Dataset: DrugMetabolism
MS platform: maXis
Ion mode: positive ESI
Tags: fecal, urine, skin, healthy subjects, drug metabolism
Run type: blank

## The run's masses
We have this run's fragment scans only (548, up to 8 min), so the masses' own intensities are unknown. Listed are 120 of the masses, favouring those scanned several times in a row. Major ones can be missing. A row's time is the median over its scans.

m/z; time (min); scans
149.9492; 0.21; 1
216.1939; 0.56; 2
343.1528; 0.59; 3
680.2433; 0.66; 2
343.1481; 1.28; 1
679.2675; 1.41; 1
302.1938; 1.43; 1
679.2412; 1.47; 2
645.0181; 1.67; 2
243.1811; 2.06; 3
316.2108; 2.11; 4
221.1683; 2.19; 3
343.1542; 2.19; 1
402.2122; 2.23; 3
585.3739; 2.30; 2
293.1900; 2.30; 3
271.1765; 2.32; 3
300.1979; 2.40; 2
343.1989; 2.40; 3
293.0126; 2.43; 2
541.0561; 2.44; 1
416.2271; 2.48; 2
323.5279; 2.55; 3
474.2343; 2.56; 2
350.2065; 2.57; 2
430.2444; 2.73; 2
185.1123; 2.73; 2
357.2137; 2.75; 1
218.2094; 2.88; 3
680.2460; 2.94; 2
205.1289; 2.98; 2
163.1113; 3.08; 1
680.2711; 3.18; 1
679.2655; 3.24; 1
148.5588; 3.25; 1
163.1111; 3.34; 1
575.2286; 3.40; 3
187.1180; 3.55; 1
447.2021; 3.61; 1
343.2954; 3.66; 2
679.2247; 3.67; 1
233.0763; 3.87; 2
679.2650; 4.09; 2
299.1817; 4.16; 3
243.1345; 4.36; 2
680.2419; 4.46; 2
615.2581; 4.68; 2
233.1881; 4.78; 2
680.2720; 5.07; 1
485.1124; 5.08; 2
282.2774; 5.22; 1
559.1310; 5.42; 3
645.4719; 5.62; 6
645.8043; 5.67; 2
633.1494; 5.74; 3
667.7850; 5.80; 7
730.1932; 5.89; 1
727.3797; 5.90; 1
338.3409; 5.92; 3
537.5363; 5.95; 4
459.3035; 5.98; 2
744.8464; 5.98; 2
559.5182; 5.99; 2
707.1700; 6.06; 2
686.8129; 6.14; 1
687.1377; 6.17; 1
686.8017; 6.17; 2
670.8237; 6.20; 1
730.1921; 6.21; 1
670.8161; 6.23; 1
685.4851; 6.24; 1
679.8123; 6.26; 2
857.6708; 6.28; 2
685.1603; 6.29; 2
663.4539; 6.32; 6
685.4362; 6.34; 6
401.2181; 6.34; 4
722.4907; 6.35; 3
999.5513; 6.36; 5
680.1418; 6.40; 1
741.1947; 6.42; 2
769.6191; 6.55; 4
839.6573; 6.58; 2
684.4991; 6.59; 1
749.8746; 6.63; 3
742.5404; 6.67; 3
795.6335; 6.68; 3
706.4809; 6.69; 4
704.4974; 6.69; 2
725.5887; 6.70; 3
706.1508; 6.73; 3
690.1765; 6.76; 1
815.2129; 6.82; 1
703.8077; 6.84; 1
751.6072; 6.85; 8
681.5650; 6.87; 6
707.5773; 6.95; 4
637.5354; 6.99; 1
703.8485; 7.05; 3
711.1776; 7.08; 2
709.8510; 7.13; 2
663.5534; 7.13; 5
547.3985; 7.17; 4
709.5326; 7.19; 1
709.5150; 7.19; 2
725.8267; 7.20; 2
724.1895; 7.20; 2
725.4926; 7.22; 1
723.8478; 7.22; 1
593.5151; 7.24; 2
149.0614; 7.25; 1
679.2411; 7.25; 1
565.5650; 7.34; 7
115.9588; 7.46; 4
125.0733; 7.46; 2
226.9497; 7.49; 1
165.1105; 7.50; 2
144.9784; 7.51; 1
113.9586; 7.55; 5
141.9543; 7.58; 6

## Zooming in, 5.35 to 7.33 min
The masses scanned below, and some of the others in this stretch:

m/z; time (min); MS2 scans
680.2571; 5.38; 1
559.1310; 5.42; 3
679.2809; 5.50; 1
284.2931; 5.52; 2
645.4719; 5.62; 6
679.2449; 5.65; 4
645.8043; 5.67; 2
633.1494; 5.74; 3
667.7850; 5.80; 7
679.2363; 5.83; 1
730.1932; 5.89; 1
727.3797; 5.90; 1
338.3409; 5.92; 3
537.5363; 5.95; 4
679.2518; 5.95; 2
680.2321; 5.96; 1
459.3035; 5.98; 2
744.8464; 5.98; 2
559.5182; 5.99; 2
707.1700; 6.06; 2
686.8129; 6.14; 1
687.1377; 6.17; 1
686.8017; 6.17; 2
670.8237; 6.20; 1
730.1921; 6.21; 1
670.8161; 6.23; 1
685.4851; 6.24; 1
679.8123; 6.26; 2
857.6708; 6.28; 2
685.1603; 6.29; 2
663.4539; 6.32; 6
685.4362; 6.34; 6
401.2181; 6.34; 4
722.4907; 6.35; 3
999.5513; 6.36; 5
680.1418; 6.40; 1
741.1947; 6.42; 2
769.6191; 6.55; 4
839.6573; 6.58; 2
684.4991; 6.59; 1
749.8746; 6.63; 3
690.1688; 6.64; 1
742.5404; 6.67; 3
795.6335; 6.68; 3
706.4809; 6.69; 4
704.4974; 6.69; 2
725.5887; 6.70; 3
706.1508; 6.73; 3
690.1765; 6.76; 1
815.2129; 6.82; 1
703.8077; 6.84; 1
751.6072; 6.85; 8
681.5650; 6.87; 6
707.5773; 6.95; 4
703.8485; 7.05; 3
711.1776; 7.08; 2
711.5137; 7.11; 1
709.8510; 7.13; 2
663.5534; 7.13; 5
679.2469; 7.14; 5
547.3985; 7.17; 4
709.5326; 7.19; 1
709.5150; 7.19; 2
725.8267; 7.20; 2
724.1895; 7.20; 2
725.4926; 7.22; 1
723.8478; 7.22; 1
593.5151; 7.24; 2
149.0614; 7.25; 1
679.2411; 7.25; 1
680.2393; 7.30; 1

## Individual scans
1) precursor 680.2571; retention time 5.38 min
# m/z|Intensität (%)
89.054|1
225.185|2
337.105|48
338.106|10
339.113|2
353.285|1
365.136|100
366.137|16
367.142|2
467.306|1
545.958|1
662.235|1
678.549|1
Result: Ranked ion formulas (unconfirmed): C32H42NO15+, score 0.15.

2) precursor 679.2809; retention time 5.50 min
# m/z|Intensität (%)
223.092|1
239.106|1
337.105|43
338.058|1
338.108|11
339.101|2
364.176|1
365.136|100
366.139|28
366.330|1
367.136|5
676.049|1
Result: Ranked ion formulas (unconfirmed): C30H47O17+, score 0.45.

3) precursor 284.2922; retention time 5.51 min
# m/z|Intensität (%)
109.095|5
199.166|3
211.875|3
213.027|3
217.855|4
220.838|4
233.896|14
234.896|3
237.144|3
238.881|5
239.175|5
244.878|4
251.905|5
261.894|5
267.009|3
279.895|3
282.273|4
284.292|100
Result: Best ion formula, uncertain: C18H38NO+. A better scan would help confirm this.

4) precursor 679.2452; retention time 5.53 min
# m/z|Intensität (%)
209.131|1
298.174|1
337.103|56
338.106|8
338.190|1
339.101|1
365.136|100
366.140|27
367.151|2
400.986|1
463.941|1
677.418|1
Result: Ranked ion formulas (unconfirmed): C29H43O18+, score 0.33.

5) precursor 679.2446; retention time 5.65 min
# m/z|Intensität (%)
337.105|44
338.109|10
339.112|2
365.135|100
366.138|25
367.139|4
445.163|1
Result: Ranked ion formulas (unconfirmed): C29H43O18+, score 0.36.

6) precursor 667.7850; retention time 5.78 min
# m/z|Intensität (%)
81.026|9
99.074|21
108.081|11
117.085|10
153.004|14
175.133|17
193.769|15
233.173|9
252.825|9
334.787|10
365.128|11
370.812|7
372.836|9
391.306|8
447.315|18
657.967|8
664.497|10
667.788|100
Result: Not annotated.

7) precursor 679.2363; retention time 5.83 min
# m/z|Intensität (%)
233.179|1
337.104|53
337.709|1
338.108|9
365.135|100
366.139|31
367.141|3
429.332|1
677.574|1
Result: Ranked ion formulas (unconfirmed): C36H39O13+, score 0.15.

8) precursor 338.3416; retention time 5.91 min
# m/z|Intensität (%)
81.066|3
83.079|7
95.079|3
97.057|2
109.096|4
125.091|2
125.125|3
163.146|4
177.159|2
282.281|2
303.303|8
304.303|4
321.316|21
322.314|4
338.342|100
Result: Composition C22H44NO+; not identified further.

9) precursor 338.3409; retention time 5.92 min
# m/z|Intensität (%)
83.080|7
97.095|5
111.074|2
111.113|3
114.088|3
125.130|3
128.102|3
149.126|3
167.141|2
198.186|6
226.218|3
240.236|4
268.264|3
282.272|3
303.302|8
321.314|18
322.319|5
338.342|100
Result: A weak lead: FA 22:1 amide, C22H43NO, [M+H]+.

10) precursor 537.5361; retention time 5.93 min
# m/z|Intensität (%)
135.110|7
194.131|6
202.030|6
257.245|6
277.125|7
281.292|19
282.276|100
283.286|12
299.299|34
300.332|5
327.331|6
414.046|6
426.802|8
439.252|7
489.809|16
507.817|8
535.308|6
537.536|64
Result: Best ion formula, uncertain: C34H69N2O2+. Estimated probability 0.53.
Annotated peaks:
  537.536 = C34H69N2O2+ precursor
  282.276 = C18H36NO+
  281.292 = C18H37N2+
  257.245 = C16H33O2+
Chance of each structure for C34H68N2O2 [M+H]+:
  N-[2-(hexadecanoylamino)ethyl]hexadecanamide, CCCCCCCCCCCCCCCC(=O)NCCNC(=O)CCCCCCCCCCCCCCC: 32%
  something else: 68%

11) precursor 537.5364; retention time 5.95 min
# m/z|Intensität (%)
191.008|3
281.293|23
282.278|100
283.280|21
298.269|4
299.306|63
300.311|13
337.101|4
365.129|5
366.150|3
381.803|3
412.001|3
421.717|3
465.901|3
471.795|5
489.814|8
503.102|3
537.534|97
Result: [M+H]+ of C34H68N2O2; a weak lead is N-[2-(hexadecanoylamino)ethyl]hexadecanamide, CCCCCCCCCCCCCCCC(=O)NCCNC(=O)CCCCCCCCCCCCCCC or something close to it. Estimated probability 0.63. Class: Fatty Acyls. A better scan would help confirm this.
Annotated peaks:
  537.534 = C34H69N2O2+ precursor
  299.306 = C18H39N2O+
  282.278 = C18H36NO+
  281.293 = C18H37N2+

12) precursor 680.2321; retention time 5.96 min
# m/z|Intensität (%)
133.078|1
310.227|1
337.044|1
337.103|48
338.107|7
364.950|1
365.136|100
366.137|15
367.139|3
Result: Ranked ion formulas (unconfirmed): C28H43NO16P+, score 0.16.

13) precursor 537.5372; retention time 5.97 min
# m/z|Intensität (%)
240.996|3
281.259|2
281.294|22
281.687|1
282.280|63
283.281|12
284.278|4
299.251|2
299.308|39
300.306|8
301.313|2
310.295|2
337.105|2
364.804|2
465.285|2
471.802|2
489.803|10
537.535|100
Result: [M+H]+ of C34H68N2O2; a weak lead is N-[2-(hexadecanoylamino)ethyl]hexadecanamide, CCCCCCCCCCCCCCCC(=O)NCCNC(=O)CCCCCCCCCCCCCCC or something close to it. Estimated probability 0.64.
Annotated peaks:
  537.535 = C34H69N2O2+ precursor
  299.308 = C18H39N2O+
  282.280 = C18H36NO+
  281.294 = C18H37N2+

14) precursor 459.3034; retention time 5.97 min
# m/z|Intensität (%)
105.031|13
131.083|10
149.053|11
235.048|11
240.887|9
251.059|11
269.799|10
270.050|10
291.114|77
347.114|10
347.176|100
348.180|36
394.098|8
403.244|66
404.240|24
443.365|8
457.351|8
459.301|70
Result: Best ion formula, uncertain: C28H44O3P+. A better scan would help confirm this. Estimated probability 0.76.
Annotated peaks:
  459.301 = C28H44O3P+ precursor
  347.176 = C20H28O3P+ loss of C8H16
  291.114 = C16H20O3P+ loss of C12H24
Chance of each structure for C28H43O3P [M+H]+:
  bis(2,4-ditert-butylphenyl) hydrogen phosphite, CC(C)(C)c1ccc(OP(O)Oc2ccc(C(C)(C)C)cc2C(C)(C)C)c(C(C)(C)C)c1: 32%
  something else: 68%

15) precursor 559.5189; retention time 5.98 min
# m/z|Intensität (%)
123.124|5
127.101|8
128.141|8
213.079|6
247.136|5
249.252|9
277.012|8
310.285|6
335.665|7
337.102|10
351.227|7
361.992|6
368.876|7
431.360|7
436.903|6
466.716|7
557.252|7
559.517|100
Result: Comes out with scan 11, and together they fit one molecule, C34H68N2O2, as [M+H]+ there and [M+Na]+ here. The ion is then C34H68N2NaO2+.

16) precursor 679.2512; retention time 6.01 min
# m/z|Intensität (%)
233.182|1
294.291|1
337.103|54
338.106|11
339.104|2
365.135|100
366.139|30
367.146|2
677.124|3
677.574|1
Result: Ranked ion formulas (unconfirmed): C40H39O10+, score 0.14.

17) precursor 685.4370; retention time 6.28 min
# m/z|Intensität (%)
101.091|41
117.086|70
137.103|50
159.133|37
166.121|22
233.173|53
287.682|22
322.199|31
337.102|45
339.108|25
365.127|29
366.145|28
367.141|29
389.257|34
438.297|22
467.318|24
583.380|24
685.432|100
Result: Composition C42H63NaO4P+; not identified further. Another ion of the same compound would help confirm this.

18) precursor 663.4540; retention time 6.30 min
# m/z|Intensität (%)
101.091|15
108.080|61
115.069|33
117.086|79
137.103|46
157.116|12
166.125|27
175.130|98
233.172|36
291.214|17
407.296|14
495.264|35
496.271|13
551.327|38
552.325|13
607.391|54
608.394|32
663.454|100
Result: Composition C42H64O4P+; not identified further. A better scan would help confirm this. Much of the strong signal is not assigned to this ion.

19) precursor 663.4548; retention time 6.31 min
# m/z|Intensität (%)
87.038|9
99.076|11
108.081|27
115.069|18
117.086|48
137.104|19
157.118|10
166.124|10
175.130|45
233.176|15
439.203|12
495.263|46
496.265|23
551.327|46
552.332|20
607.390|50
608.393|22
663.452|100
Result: Tentatively Tris(2,4-di-tert-butylphenyl)phosphate, CC(C)(C)c1ccc(OP(=O)(Oc2ccc(C(C)(C)C)cc2C(C)(C)C)Oc2ccc(C(C)(C)C)cc2C(C)(C)C)c(C(C)(C)C)c1 (C42H63O4P, [M+H]+).

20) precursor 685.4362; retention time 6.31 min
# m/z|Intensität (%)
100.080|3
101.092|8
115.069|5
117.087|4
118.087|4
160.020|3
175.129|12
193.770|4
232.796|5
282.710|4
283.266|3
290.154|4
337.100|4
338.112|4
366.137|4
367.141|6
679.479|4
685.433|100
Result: Comes out with scan 19, and the two masses fit one molecule, C42H63O4P, as [M+H]+ there and [M+Na]+ here. So this ion is probably C42H63NaO4P+.

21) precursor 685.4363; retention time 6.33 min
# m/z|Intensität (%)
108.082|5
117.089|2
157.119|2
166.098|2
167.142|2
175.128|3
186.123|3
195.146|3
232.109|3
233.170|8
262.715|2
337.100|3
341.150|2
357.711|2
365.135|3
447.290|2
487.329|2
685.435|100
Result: Appears at about the same time as scan 19, and the two masses fit one molecule, C42H63O4P, as [M+H]+ there and [M+Na]+ here. That would make the ion C42H63NaO4P+.

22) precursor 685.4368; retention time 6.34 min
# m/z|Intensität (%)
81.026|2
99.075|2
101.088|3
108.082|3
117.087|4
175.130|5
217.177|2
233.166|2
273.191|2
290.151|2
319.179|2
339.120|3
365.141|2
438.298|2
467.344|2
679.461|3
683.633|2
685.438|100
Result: Comes out with scan 19, and together they fit one molecule, C42H63O4P, as [M+H]+ there and [M+Na]+ here. So this ion is probably C42H63NaO4P+.

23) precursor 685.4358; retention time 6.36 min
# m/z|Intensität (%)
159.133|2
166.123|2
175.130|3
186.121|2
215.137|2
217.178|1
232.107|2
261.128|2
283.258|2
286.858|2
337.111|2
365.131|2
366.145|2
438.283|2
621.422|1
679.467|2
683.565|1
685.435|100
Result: Elutes with scan 19, and together they fit one molecule, C42H63O4P, as [M+H]+ there and [M+Na]+ here. The ion is then C42H63NaO4P+.

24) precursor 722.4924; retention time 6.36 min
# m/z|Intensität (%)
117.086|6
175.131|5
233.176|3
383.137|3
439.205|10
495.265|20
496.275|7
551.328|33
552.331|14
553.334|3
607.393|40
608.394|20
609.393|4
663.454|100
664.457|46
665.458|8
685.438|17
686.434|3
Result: Ranked ion formulas (unconfirmed): C37H73NO10P+, score 0.13.

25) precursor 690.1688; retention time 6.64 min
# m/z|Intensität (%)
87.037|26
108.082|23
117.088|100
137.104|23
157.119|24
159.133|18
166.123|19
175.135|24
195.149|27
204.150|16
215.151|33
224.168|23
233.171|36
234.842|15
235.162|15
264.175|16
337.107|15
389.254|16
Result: Unknown.

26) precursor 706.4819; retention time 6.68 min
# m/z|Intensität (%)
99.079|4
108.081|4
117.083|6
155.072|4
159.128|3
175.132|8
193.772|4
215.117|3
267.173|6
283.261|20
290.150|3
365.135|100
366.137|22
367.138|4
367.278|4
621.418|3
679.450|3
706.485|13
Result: Ranked ion formulas (unconfirmed): C40H69NO7P+, score 0.19.

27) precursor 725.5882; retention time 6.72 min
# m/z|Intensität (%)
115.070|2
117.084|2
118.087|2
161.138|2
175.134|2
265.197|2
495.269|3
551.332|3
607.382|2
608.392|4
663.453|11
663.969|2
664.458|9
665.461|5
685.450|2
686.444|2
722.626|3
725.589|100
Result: No confident match or formula.

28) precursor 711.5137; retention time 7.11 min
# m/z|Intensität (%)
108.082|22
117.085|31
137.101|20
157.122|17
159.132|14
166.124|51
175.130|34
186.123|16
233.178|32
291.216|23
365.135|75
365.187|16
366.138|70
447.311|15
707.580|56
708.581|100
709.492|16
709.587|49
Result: Not annotated.

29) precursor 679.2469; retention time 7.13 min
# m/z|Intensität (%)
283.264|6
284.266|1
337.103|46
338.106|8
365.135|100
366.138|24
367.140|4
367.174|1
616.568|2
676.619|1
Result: Ranked ion formulas (unconfirmed): C29H43O18+, score 0.18.

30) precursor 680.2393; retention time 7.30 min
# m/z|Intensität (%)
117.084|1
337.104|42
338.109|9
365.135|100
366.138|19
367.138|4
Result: Ranked ion formulas (unconfirmed): C28H42NO18+, score 0.53. The first would be C28H38O18 as [M+NH4]+. Assuming C28H42NO18+: assigned ions: 365.135 C22H21O5+, 337.104 C20H17O5+.

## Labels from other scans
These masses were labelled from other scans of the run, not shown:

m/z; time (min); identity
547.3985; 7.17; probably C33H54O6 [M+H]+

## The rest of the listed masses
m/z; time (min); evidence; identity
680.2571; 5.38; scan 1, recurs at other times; no label (perhaps background, or a peak's tail)
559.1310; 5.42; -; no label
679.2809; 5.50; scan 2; no label
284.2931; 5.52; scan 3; tentatively C18H38NO+
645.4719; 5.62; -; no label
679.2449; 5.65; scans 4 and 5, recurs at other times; no label (perhaps background, or a peak's tail)
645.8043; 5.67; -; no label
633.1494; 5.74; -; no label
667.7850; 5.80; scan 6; no label
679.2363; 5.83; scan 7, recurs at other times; no label (perhaps background, or a peak's tail)
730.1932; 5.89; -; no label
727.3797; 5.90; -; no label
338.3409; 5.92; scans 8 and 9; tentatively FA 22:1 amide, C22H43NO [M+H]+, usually a lab contaminant
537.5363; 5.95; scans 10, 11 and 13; tentatively N-[2-(hexadecanoylamino)ethyl]hexadecanamide or an isomer, C34H68N2O2 [M+H]+, usually a lab contaminant
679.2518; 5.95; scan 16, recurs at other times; no label (perhaps background, or a peak's tail)
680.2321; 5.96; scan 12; no label
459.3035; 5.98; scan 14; tentatively C28H44O3P+
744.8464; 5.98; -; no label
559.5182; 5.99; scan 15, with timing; probably [M+Na]+ of the molecule that gives 537.5363 (tentatively N-[2-(hexadecanoylamino)ethyl]hexadecanamide or an isomer), usually a lab contaminant
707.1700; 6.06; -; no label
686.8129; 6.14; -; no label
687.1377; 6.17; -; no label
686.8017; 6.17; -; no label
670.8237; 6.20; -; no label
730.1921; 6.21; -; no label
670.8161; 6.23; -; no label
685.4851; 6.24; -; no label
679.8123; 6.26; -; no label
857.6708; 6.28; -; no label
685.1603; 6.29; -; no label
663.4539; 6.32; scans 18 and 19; tentatively Tris(2,4-di-tert-butylphenyl)phosphate, C42H63O4P [M+H]+, usually a lab contaminant
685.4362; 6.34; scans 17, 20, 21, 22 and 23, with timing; probably [M+Na]+ of the molecule that gives 663.4539 (tentatively Tris(2,4-di-tert-butylphenyl)phosphate), usually a lab contaminant
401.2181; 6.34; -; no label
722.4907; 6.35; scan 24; no label
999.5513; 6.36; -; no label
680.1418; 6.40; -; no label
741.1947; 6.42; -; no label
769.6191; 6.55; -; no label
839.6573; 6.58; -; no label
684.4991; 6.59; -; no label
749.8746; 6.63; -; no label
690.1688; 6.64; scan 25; no label
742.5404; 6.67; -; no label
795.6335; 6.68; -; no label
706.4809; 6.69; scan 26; no label
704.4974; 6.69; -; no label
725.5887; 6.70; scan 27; no label
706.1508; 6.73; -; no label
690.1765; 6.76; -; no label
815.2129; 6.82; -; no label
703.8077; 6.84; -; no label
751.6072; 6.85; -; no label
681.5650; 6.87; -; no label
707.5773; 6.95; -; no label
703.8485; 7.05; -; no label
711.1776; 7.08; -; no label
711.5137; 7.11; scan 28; no label
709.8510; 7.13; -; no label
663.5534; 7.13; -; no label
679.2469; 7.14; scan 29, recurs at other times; no label (perhaps background, or a peak's tail)
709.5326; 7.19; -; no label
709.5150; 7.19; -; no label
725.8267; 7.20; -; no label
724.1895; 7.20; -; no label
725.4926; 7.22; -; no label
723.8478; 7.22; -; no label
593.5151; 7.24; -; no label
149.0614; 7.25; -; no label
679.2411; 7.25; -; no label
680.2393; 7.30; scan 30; no label

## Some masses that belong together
- At 5.95 min, 2 masses probably come from one molecule, tentatively N-[2-(hexadecanoylamino)ethyl]hexadecanamide or an isomer (C34H68N2O2), usually a lab contaminant: 537.5363 [M+H]+ and 559.5182 [M+Na]+.
- At 6.32 min, 2 masses probably come from one molecule, tentatively Tris(2,4-di-tert-butylphenyl)phosphate (C42H63O4P), usually a lab contaminant: 663.4539 [M+H]+ and 685.4362 [M+Na]+.